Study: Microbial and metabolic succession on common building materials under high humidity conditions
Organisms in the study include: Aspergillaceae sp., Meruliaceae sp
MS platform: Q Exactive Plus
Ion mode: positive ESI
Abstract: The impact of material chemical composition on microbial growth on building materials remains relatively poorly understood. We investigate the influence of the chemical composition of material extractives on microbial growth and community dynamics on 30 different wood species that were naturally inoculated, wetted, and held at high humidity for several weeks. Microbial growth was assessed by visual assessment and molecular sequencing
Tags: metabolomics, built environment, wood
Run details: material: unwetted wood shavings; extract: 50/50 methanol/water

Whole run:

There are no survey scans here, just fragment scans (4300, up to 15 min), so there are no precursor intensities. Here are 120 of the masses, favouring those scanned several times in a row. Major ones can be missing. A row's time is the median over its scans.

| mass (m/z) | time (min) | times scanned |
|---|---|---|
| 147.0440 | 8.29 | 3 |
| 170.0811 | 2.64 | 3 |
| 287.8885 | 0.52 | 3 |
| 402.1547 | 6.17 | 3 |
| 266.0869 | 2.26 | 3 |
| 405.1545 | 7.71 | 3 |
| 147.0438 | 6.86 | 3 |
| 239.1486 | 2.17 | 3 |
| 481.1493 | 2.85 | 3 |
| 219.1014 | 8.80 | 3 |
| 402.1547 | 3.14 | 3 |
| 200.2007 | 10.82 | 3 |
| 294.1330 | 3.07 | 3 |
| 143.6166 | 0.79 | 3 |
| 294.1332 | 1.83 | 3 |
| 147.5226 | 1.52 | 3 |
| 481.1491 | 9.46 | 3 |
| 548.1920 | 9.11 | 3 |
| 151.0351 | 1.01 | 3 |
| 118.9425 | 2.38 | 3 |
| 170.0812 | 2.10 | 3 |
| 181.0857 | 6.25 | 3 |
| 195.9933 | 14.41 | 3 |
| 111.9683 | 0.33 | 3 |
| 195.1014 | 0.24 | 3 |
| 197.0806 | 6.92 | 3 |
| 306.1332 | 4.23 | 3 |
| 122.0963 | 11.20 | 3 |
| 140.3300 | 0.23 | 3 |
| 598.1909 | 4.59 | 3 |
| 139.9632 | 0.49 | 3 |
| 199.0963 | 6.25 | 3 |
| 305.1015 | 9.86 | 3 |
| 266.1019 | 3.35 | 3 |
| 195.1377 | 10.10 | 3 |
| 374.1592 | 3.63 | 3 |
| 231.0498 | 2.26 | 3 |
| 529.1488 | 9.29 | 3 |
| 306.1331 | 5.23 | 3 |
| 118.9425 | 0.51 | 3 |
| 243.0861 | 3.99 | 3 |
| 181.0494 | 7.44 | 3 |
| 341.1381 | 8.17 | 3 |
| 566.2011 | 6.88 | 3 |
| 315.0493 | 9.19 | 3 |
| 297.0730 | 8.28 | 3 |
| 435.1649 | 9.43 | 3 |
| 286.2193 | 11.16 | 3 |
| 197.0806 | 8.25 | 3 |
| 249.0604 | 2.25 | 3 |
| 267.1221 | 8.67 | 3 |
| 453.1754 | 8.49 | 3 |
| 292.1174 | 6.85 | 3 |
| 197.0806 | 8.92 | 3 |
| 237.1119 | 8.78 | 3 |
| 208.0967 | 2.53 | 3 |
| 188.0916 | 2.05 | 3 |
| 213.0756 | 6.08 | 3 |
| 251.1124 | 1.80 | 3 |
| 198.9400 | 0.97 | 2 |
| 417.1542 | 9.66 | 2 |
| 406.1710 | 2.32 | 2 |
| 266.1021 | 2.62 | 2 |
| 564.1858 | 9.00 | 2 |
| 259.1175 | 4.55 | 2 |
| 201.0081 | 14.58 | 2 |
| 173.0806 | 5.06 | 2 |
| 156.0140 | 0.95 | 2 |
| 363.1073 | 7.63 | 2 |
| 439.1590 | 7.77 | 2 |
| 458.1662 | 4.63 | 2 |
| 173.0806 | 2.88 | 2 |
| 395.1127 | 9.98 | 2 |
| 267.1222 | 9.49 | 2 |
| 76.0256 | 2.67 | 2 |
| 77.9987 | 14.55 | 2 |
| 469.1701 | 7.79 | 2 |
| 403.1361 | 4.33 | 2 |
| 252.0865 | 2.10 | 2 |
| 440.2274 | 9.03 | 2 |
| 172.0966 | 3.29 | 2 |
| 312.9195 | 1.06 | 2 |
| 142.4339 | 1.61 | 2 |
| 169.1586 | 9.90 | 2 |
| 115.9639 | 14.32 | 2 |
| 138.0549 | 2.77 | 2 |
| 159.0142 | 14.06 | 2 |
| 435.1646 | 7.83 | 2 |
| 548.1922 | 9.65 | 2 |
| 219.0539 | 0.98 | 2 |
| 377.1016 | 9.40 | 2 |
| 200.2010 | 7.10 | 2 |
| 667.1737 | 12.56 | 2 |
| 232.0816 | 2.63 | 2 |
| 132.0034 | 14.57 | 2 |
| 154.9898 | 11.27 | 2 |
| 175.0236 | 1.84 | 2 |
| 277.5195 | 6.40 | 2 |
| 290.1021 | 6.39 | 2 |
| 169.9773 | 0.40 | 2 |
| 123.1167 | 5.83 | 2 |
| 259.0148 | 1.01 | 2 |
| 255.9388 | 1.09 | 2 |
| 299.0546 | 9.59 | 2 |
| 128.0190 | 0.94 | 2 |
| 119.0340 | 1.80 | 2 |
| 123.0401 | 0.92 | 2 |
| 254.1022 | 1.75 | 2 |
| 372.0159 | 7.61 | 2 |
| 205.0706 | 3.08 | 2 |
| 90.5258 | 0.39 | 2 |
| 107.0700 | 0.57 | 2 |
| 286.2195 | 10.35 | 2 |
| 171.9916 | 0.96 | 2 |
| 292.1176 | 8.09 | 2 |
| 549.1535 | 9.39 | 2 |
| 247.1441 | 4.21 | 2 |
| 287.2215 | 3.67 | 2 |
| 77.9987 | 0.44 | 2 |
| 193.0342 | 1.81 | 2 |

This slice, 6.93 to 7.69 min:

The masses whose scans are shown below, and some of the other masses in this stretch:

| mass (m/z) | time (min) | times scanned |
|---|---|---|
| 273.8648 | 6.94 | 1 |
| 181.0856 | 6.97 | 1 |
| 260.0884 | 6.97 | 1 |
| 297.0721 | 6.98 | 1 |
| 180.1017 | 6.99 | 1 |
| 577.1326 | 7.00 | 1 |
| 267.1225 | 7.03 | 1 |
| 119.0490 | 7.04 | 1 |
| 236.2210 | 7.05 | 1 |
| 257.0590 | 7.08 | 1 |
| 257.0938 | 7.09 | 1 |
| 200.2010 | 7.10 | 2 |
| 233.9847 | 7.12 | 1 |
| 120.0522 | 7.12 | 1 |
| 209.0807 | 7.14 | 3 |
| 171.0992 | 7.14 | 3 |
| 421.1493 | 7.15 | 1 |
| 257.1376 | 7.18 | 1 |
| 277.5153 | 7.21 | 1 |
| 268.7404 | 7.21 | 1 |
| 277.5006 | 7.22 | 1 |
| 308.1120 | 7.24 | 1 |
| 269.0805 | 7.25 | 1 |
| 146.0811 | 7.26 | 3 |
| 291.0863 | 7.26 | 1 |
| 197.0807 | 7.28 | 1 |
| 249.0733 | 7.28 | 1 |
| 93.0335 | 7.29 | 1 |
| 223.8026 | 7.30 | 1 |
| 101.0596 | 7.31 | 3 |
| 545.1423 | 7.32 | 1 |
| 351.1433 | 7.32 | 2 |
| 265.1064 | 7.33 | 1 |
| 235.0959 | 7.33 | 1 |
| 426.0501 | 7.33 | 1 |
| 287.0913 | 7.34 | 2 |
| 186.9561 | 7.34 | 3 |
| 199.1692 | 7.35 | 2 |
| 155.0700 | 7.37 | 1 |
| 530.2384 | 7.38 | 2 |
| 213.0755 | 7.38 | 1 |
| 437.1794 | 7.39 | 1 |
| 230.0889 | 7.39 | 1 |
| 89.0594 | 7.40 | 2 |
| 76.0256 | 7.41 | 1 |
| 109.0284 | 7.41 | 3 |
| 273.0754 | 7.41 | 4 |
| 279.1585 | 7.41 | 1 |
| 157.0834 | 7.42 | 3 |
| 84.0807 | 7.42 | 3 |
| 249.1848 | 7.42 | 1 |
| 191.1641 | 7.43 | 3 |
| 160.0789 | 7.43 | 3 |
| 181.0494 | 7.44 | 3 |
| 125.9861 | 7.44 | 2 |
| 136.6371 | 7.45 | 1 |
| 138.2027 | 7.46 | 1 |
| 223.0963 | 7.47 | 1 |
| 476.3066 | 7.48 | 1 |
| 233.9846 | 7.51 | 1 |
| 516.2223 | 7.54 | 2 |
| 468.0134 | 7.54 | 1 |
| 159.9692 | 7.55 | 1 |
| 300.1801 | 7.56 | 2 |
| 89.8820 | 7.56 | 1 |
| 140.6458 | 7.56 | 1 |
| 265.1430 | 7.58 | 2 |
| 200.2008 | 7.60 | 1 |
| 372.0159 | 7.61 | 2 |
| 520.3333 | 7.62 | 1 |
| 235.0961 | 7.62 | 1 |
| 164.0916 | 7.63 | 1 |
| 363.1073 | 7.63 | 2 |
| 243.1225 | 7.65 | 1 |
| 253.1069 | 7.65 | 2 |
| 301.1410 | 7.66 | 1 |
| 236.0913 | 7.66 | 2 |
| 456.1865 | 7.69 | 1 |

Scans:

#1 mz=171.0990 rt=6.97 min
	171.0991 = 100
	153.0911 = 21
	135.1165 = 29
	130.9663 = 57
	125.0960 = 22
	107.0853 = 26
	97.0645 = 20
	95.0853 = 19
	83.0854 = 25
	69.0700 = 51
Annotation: Composition C7H16NaO3+; not identified further. This ion alone may not settle the call.

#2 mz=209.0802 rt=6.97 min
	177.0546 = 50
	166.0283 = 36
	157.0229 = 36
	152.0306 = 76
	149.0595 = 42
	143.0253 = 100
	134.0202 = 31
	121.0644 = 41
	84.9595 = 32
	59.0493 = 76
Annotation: Tentative composition C11H13O4+.

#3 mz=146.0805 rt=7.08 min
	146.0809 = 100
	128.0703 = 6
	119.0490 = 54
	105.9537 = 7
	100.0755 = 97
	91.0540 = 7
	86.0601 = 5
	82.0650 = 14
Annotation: C6H12NO3+; most likely C6H11NO3 as [M+H]+. No structure assigned. Confidence 0.94. Likely class: Carboxylic acids and derivatives.
Annotated peaks: 82.0650 C5H8N+ (CH2O2 + H2O lost); 86.0601 C4H8NO+ (C2H4O2 lost); 100.0755 C5H10NO+ (CH2O2 lost); 128.0703 C6H10NO2+ (H2O lost); 146.0809 C6H12NO3+ (precursor)
Structure candidates for C6H11NO3 [M+H]+, most likely first: 0.06 CN1CC(O)CC1C(=O)O; 0.06 O=C(O)C1CCC(O)CN1; 0.03 O=C(O)C1CC(O)CCN1; 0.85 something else

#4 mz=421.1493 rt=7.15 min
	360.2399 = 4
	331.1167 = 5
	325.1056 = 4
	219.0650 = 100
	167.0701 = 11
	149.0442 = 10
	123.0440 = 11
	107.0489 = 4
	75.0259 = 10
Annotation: Tentative composition C21H25O9+. Confidence 0.86.
Annotated peaks: 107.0489 C7H7O+; 123.0440 C7H7O2+; 149.0442 C5H9O5+; 167.0701 C9H11O3+; 219.0650 C12H11O4+; 325.1056 C19H17O5+; 331.1167 C18H19O6+ (C3H6O3 lost)

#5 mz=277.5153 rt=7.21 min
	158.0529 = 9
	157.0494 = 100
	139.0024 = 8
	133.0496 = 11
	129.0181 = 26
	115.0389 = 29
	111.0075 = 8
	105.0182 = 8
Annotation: No annotation.

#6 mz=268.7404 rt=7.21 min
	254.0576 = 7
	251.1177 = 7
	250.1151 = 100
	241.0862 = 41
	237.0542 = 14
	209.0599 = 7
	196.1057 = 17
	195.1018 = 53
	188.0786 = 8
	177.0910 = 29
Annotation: Not annotated.

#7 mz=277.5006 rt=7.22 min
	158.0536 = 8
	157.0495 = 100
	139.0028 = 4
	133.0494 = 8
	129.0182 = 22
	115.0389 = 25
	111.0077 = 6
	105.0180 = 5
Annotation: Unassigned.

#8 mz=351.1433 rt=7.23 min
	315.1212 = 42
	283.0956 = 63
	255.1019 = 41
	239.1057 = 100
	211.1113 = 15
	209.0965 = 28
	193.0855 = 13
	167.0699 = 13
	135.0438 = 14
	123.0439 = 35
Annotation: Formula candidates: C18H23O7+ 0.88. If right, neutral C18H22O7, [M+H]+. If C18H23O7+: fragments: 315.1212 C18H19O5+, 283.0956 C17H15O4+, 255.1019 C16H15O3+, 239.1057 C16H15O2+, 211.1113 C15H15O+, 209.0965 C15H13O+, 193.0855 C11H13O3+, 167.0699 C9H11O3+, 135.0438 C8H7O2+, 123.0439 C7H7O2+. Losses from the precursor: 2 H2O to 315.1212.

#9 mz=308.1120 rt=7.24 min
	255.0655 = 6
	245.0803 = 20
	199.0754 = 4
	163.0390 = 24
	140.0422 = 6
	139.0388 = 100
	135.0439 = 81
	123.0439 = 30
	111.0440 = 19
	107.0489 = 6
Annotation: C15H18NO6+; most likely C15H14O6 as [M+NH4]+. No structure assigned. Confidence 0.99.
Annotated peaks: 107.0489 C7H7O+; 111.0440 C6H7O2+; 123.0439 C7H7O2+; 135.0439 C8H7O2+; 139.0388 C7H7O3+; 163.0390 C9H7O3+; 199.0754 C13H11O2+; 245.0803 C14H13O4+ (CH5NO2 lost); 255.0655 C15H11O4+ (2 H2O + NH3 lost)
Structure candidates for C15H14O6 [M+NH4]+, most likely first: 0.12 O=C(O)C(Cc1ccc(O)c(O)c1)c1ccc(O)c(O)c1 (in silico); 0.03 3,4,2',4',alpha-Pentahydroxydihydrochalcone, O=C(c1ccc(O)cc1O)C(O)Cc1ccc(O)c(O)c1; 0.03 2-(3,4-dihydroxyphenyl)-3,4-dihydro-2H-chromene-3,4,8-triol, Oc1ccc(C2Oc3c(O)cccc3C(O)C2O)cc1O; 0.82 something else

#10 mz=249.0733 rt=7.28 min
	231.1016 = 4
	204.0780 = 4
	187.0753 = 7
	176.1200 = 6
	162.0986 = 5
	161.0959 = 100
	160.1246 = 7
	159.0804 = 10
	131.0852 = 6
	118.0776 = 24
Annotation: C11H14NaO5+; most likely C11H14O5 as [M+Na]+. No structure assigned. Confidence 0.90. Likely class: Organooxygen compounds. This ion alone may not settle the call.
Annotated peaks: 118.0776 C9H10+•; 131.0852 C10H11+

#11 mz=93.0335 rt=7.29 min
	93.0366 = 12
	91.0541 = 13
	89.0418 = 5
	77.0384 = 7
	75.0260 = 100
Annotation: Tentative composition C6H5O+. This ion alone may not settle the call.

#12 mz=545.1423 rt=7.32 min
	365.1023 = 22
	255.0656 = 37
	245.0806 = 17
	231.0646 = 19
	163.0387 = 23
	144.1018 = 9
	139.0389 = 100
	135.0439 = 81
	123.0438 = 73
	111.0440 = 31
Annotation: Composition C30H25O10+; not identified further. Confidence 1.00.
Annotated peaks: 111.0440 C6H7O2+; 123.0438 C7H7O2+; 135.0439 C8H7O2+; 139.0389 C7H7O3+; 163.0387 C9H7O3+; 231.0646 C13H11O4+; 245.0806 C14H13O4+; 255.0656 C15H11O4+; 365.1023 C21H17O6+

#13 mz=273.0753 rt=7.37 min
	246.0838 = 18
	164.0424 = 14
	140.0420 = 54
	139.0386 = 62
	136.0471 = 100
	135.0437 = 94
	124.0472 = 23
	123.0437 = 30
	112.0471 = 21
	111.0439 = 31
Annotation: C15H13O5+; most likely C15H12O5 as [M+H]+. No structure assigned. Much of the strong signal is not assigned to this ion.

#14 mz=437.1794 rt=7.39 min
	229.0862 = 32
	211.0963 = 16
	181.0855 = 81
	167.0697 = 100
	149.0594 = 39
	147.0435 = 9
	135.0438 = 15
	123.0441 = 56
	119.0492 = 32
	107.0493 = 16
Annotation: Formula candidates: C22H29O9+ 0.40. Low-mass fragments fit 123.0441 C7H7O2+, 107.0493 C7H7O+.

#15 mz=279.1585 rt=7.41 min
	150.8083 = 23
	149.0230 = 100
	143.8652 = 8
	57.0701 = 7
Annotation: C16H23O4+; most likely C16H22O4 as [M+H]+. No structure assigned. Confidence 0.84. Likely class: Benzene and substituted derivatives.
Annotated peaks: 57.0701 C4H9+; 149.0230 C8H5O3+
Structure candidates for C16H22O4 [M+H]+, most likely first: 0.44 Dibutyl phthalate, CCCCOC(=O)c1ccccc1C(=O)OCCCC; 0.09 Diisobutyl phthalate, CC(C)COC(=O)c1ccccc1C(=O)OCC(C)C; 0.05 Octyl hydrogen phthalate, CCCCCCCCOC(=O)c1ccccc1C(=O)O; 0.42 something else

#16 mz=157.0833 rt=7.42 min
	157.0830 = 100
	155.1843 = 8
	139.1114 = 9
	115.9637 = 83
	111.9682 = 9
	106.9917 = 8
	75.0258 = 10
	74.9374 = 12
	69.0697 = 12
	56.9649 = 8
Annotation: Tentative composition C6H14NaO3+. A better scan would help confirm this.

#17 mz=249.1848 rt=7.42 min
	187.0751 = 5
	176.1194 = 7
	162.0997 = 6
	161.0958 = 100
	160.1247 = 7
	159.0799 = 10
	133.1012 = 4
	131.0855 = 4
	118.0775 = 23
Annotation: C16H25O2+; most likely C16H24O2 as [M+H]+. No structure assigned. Confidence 0.76.
Annotated peaks: 118.0775 C9H10+•; 131.0855 C10H11+; 133.1012 C10H13+; 161.0958 C11H13O+ (C5H12O lost)

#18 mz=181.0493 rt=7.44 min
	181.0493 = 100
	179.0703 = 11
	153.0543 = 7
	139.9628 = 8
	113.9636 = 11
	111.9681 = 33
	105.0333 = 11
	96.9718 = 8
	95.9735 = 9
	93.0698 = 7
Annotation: Composition C9H9O4+; not identified further. A better scan would help confirm this.

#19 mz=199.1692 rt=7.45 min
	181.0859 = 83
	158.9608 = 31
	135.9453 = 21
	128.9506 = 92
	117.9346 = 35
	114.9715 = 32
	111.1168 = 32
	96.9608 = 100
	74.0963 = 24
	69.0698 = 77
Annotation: C12H23O2+; most likely C12H22O2 as [M+H]+. No structure assigned. Much of the strong signal is not assigned to this ion.

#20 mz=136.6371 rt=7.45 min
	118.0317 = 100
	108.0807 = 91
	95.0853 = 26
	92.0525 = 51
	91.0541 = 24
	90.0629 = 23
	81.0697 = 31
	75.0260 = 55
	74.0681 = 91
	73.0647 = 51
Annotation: No confident match or formula.

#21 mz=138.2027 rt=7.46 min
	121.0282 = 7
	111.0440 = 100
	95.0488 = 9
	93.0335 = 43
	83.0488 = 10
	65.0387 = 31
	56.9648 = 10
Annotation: Not annotated.

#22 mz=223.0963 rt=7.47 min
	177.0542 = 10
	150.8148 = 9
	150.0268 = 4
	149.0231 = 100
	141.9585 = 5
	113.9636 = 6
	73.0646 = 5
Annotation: Tentatively Diethyl phthalate, CCOC(=O)c1ccccc1C(=O)OCC (C12H14O4, [M+H]+). Confidence 0.60.
Annotated peaks: 73.0646 C4H9O+; 149.0231 C8H5O3+ (C4H10O lost); 177.0542 C10H9O3+ (C2H6O lost)
Structure candidates for C12H14O4 [M+H]+, most likely first: 0.60 Diethyl phthalate, CCOC(=O)c1ccccc1C(=O)OCC; 0.40 something else

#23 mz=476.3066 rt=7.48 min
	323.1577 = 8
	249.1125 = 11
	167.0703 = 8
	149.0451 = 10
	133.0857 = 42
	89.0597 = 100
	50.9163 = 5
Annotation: [M+NH4]+ of C20H42O11, probably decaethylene glycol, OCCOCCOCCOCCOCCOCCOCCOCCOCCOCCO. Confidence 0.83.
Annotated peaks: 89.0597 C4H9O2+ (*CCOCCO); 133.0857 C6H13O3+ (*CCOCCOCCO); 149.0451 C5H9O5+; 167.0703 C9H11O3+; 249.1125 C14H17O4+
Structure candidates for C20H42O11 [M+NH4]+, most likely first: 0.83 decaethylene glycol, OCCOCCOCCOCCOCCOCCOCCOCCOCCOCCO; 0.04 COC(COCCOCCOCCOCCOCCOCCOCCOCCO)OC; 0.13 something else

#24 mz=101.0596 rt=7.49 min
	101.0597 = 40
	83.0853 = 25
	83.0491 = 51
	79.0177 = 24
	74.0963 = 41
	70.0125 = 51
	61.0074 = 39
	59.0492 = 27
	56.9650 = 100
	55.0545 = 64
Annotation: Composition C5H9O2+; not identified further. Possibly formed in the source.

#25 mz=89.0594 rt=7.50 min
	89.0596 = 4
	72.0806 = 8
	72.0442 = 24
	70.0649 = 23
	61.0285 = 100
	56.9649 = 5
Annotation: Losses from the precursor: C2H4 to 61.0285. Low-mass fragments fit 61.0285 C2H5O2+.

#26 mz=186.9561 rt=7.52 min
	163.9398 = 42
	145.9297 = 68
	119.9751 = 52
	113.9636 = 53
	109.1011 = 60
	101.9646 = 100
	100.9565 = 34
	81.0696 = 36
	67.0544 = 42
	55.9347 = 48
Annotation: Reads as inorganic or metal-containing ion. A better scan would help confirm this. Confidence 0.78.

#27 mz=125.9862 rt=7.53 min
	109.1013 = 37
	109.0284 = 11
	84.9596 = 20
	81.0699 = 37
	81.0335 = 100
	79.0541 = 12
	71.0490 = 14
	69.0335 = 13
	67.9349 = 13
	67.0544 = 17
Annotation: Unassigned.

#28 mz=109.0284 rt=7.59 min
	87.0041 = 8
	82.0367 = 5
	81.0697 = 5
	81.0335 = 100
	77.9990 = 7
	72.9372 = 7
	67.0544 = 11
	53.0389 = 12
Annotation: Composition C6H5O2+; not identified further. Possibly formed in the source. Confidence 1.00.
Annotated peaks: 53.0389 C4H5+ (C2O2 lost); 81.0335 C5H5O+ (CO lost)

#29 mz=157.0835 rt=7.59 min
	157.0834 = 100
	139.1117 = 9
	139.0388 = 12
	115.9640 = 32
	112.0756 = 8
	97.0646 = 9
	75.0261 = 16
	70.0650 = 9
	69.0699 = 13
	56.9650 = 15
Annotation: Low-mass fragments fit 112.0756 C6H10NO+.

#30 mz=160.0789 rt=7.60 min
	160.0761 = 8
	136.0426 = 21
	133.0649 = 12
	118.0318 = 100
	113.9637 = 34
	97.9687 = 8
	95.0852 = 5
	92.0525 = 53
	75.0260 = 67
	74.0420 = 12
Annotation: Formula candidates: C7H14NOS+ 0.78. If right, neutral C7H13NOS, [M+H]+. If C7H14NOS+: assigned ions: 118.0318 C4H8NOS+, 95.0852 C7H11+, 92.0525 C3H10NS+, 75.0260 C3H7S+. Losses from the precursor: C3H6 to 118.0318.

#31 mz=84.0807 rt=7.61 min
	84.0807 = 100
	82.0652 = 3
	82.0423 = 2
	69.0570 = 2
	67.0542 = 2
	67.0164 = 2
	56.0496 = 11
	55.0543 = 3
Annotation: Composition C5H10N+; not identified further. Confidence 1.00.
Annotated peaks: 55.0543 C4H7+ (CH3N lost); 56.0496 C3H6N+ (C2H4 lost); 67.0542 C5H7+ (NH3 lost); 84.0807 C5H10N+ (precursor)

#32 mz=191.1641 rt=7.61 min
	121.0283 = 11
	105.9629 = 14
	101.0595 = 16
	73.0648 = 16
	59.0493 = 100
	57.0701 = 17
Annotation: C10H23O3+; most likely C10H22O3 as [M+H]+. No structure assigned. Confidence 0.82. Likely class: Organooxygen compounds. A better scan would help confirm this.
Annotated peaks: 57.0701 C4H9+; 59.0493 C3H7O+; 73.0648 C4H9O+; 101.0595 C5H9O2+

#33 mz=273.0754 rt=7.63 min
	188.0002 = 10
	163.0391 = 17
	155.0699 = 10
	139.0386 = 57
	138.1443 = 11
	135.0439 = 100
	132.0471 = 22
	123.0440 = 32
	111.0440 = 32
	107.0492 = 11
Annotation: C15H13O5+; most likely C15H12O5 as [M+H]+. No structure assigned. Confidence 0.85.
Annotated peaks: 107.0492 C7H7O+; 111.0440 C6H7O2+; 123.0440 C7H7O2+; 135.0439 C8H7O2+; 139.0386 C7H7O3+; 163.0391 C9H7O3+

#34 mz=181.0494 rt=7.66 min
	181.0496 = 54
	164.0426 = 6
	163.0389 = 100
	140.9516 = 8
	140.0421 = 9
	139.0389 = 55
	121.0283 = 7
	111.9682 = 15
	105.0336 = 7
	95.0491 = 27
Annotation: Composition C9H9O4+; not identified further. Confidence 1.00.
Annotated peaks: 95.0491 C6H7O+ (C3H2O3 lost); 105.0336 C7H5O+ (C2H4O3 lost); 121.0283 C7H5O2+ (C2H4O2 lost); 139.0389 C7H7O3+ (C2H2O lost); 163.0389 C9H7O3+ (H2O lost); 181.0496 C9H9O4+ (precursor)

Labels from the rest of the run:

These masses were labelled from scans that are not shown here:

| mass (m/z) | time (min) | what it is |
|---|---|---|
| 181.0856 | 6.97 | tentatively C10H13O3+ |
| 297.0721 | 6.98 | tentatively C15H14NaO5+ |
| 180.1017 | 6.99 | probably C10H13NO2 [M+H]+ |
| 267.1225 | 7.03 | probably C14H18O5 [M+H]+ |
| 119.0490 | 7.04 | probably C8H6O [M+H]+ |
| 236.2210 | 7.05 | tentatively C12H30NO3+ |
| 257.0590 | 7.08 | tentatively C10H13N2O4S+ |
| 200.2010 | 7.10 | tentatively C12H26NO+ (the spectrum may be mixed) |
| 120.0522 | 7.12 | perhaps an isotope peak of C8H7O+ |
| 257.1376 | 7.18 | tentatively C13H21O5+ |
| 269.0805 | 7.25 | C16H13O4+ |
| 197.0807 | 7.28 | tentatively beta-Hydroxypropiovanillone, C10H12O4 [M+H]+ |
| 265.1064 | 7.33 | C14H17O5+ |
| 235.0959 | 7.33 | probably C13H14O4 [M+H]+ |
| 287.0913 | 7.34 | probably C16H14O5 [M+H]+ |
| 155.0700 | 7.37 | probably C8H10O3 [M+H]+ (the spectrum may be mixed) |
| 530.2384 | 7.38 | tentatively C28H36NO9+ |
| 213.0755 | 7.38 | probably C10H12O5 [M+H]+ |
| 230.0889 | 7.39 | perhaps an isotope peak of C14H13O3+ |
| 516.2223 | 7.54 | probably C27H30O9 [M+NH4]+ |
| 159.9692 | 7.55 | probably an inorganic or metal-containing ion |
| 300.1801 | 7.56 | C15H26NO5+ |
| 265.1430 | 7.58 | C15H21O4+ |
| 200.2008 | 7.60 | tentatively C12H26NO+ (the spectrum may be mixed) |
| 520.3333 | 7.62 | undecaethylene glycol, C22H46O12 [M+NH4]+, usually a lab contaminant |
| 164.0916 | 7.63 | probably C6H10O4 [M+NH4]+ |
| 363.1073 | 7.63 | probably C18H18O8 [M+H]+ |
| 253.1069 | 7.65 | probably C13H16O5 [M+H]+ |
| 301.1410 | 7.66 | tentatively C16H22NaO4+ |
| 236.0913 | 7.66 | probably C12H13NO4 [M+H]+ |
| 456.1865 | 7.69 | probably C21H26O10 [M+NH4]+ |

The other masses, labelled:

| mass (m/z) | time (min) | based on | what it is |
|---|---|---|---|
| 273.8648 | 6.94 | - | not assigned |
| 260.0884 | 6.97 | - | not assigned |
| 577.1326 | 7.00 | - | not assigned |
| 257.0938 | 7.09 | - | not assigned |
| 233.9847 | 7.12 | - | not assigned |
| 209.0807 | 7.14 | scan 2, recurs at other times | tentatively C11H13O4+ (perhaps background, or a peak's tail) |
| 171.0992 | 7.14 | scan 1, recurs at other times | probably C7H16NaO3+ (perhaps background, or a peak's tail) |
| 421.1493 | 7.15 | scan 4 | tentatively C21H25O9+ |
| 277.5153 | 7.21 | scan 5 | not assigned |
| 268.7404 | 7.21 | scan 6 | not assigned |
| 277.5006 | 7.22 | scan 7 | not assigned |
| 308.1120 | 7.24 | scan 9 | probably C15H14O6 [M+NH4]+ |
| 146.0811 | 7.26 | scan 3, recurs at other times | probably C6H11NO3 [M+H]+ (perhaps background, or a peak's tail) |
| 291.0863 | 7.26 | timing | probably [M+H]+ of the molecule that gives 308.1120 (C15H14O6) |
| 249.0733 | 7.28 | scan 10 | probably C11H14O5 [M+Na]+ |
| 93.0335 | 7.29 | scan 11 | tentatively C6H5O+ |
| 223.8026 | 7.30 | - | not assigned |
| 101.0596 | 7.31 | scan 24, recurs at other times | probably C5H9O2+ (perhaps background, or a peak's tail) |
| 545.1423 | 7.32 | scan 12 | C30H25O10+ |
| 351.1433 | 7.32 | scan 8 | not assigned |
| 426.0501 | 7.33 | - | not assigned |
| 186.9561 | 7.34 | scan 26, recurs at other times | probably an inorganic or metal-containing ion (perhaps background, or a peak's tail) |
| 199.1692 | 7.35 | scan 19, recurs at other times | probably C12H22O2 [M+H]+ (the spectrum may be mixed) (perhaps background, or a peak's tail) |
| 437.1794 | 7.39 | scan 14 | not assigned |
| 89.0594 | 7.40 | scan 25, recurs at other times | not assigned (perhaps background, or a peak's tail) |
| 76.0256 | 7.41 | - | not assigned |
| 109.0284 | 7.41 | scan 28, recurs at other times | C6H5O2+ (perhaps background, or a peak's tail) |
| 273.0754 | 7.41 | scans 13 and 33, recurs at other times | probably C15H12O5 [M+H]+ (the spectrum may be mixed) (perhaps background, or a peak's tail) |
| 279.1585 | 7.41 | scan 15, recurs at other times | probably C16H22O4 [M+H]+ (perhaps background, or a peak's tail) |
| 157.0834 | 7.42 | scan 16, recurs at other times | tentatively C6H14NaO3+ (perhaps background, or a peak's tail) |
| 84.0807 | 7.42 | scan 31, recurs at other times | C5H10N+ (perhaps background, or a peak's tail) |
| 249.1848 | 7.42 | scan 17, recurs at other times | probably C16H24O2 [M+H]+ (perhaps background, or a peak's tail) |
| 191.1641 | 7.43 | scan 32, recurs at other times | probably C10H22O3 [M+H]+ (perhaps background, or a peak's tail) |
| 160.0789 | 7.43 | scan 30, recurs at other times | not assigned (perhaps background, or a peak's tail) |
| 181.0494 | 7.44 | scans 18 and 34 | probably C9H9O4+ |
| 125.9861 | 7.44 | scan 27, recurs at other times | not assigned (perhaps background, or a peak's tail) |
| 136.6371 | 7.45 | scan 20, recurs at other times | not assigned (perhaps background, or a peak's tail) |
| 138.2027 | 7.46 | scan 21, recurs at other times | not assigned (perhaps background, or a peak's tail) |
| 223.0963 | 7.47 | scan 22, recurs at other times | tentatively Diethyl phthalate, C12H14O4 [M+H]+, usually a lab contaminant (perhaps background, or a peak's tail) |
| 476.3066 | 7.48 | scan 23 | likely decaethylene glycol, C20H42O11 [M+NH4]+, usually a lab contaminant |
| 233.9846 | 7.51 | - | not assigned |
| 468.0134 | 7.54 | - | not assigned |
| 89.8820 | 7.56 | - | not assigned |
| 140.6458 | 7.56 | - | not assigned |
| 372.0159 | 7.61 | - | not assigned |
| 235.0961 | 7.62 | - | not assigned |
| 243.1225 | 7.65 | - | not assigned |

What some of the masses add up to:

- At 7.24 min, 2 masses probably come from one molecule, C15H14O6: 308.1120 [M+NH4]+ and 291.0863 [M+H]+.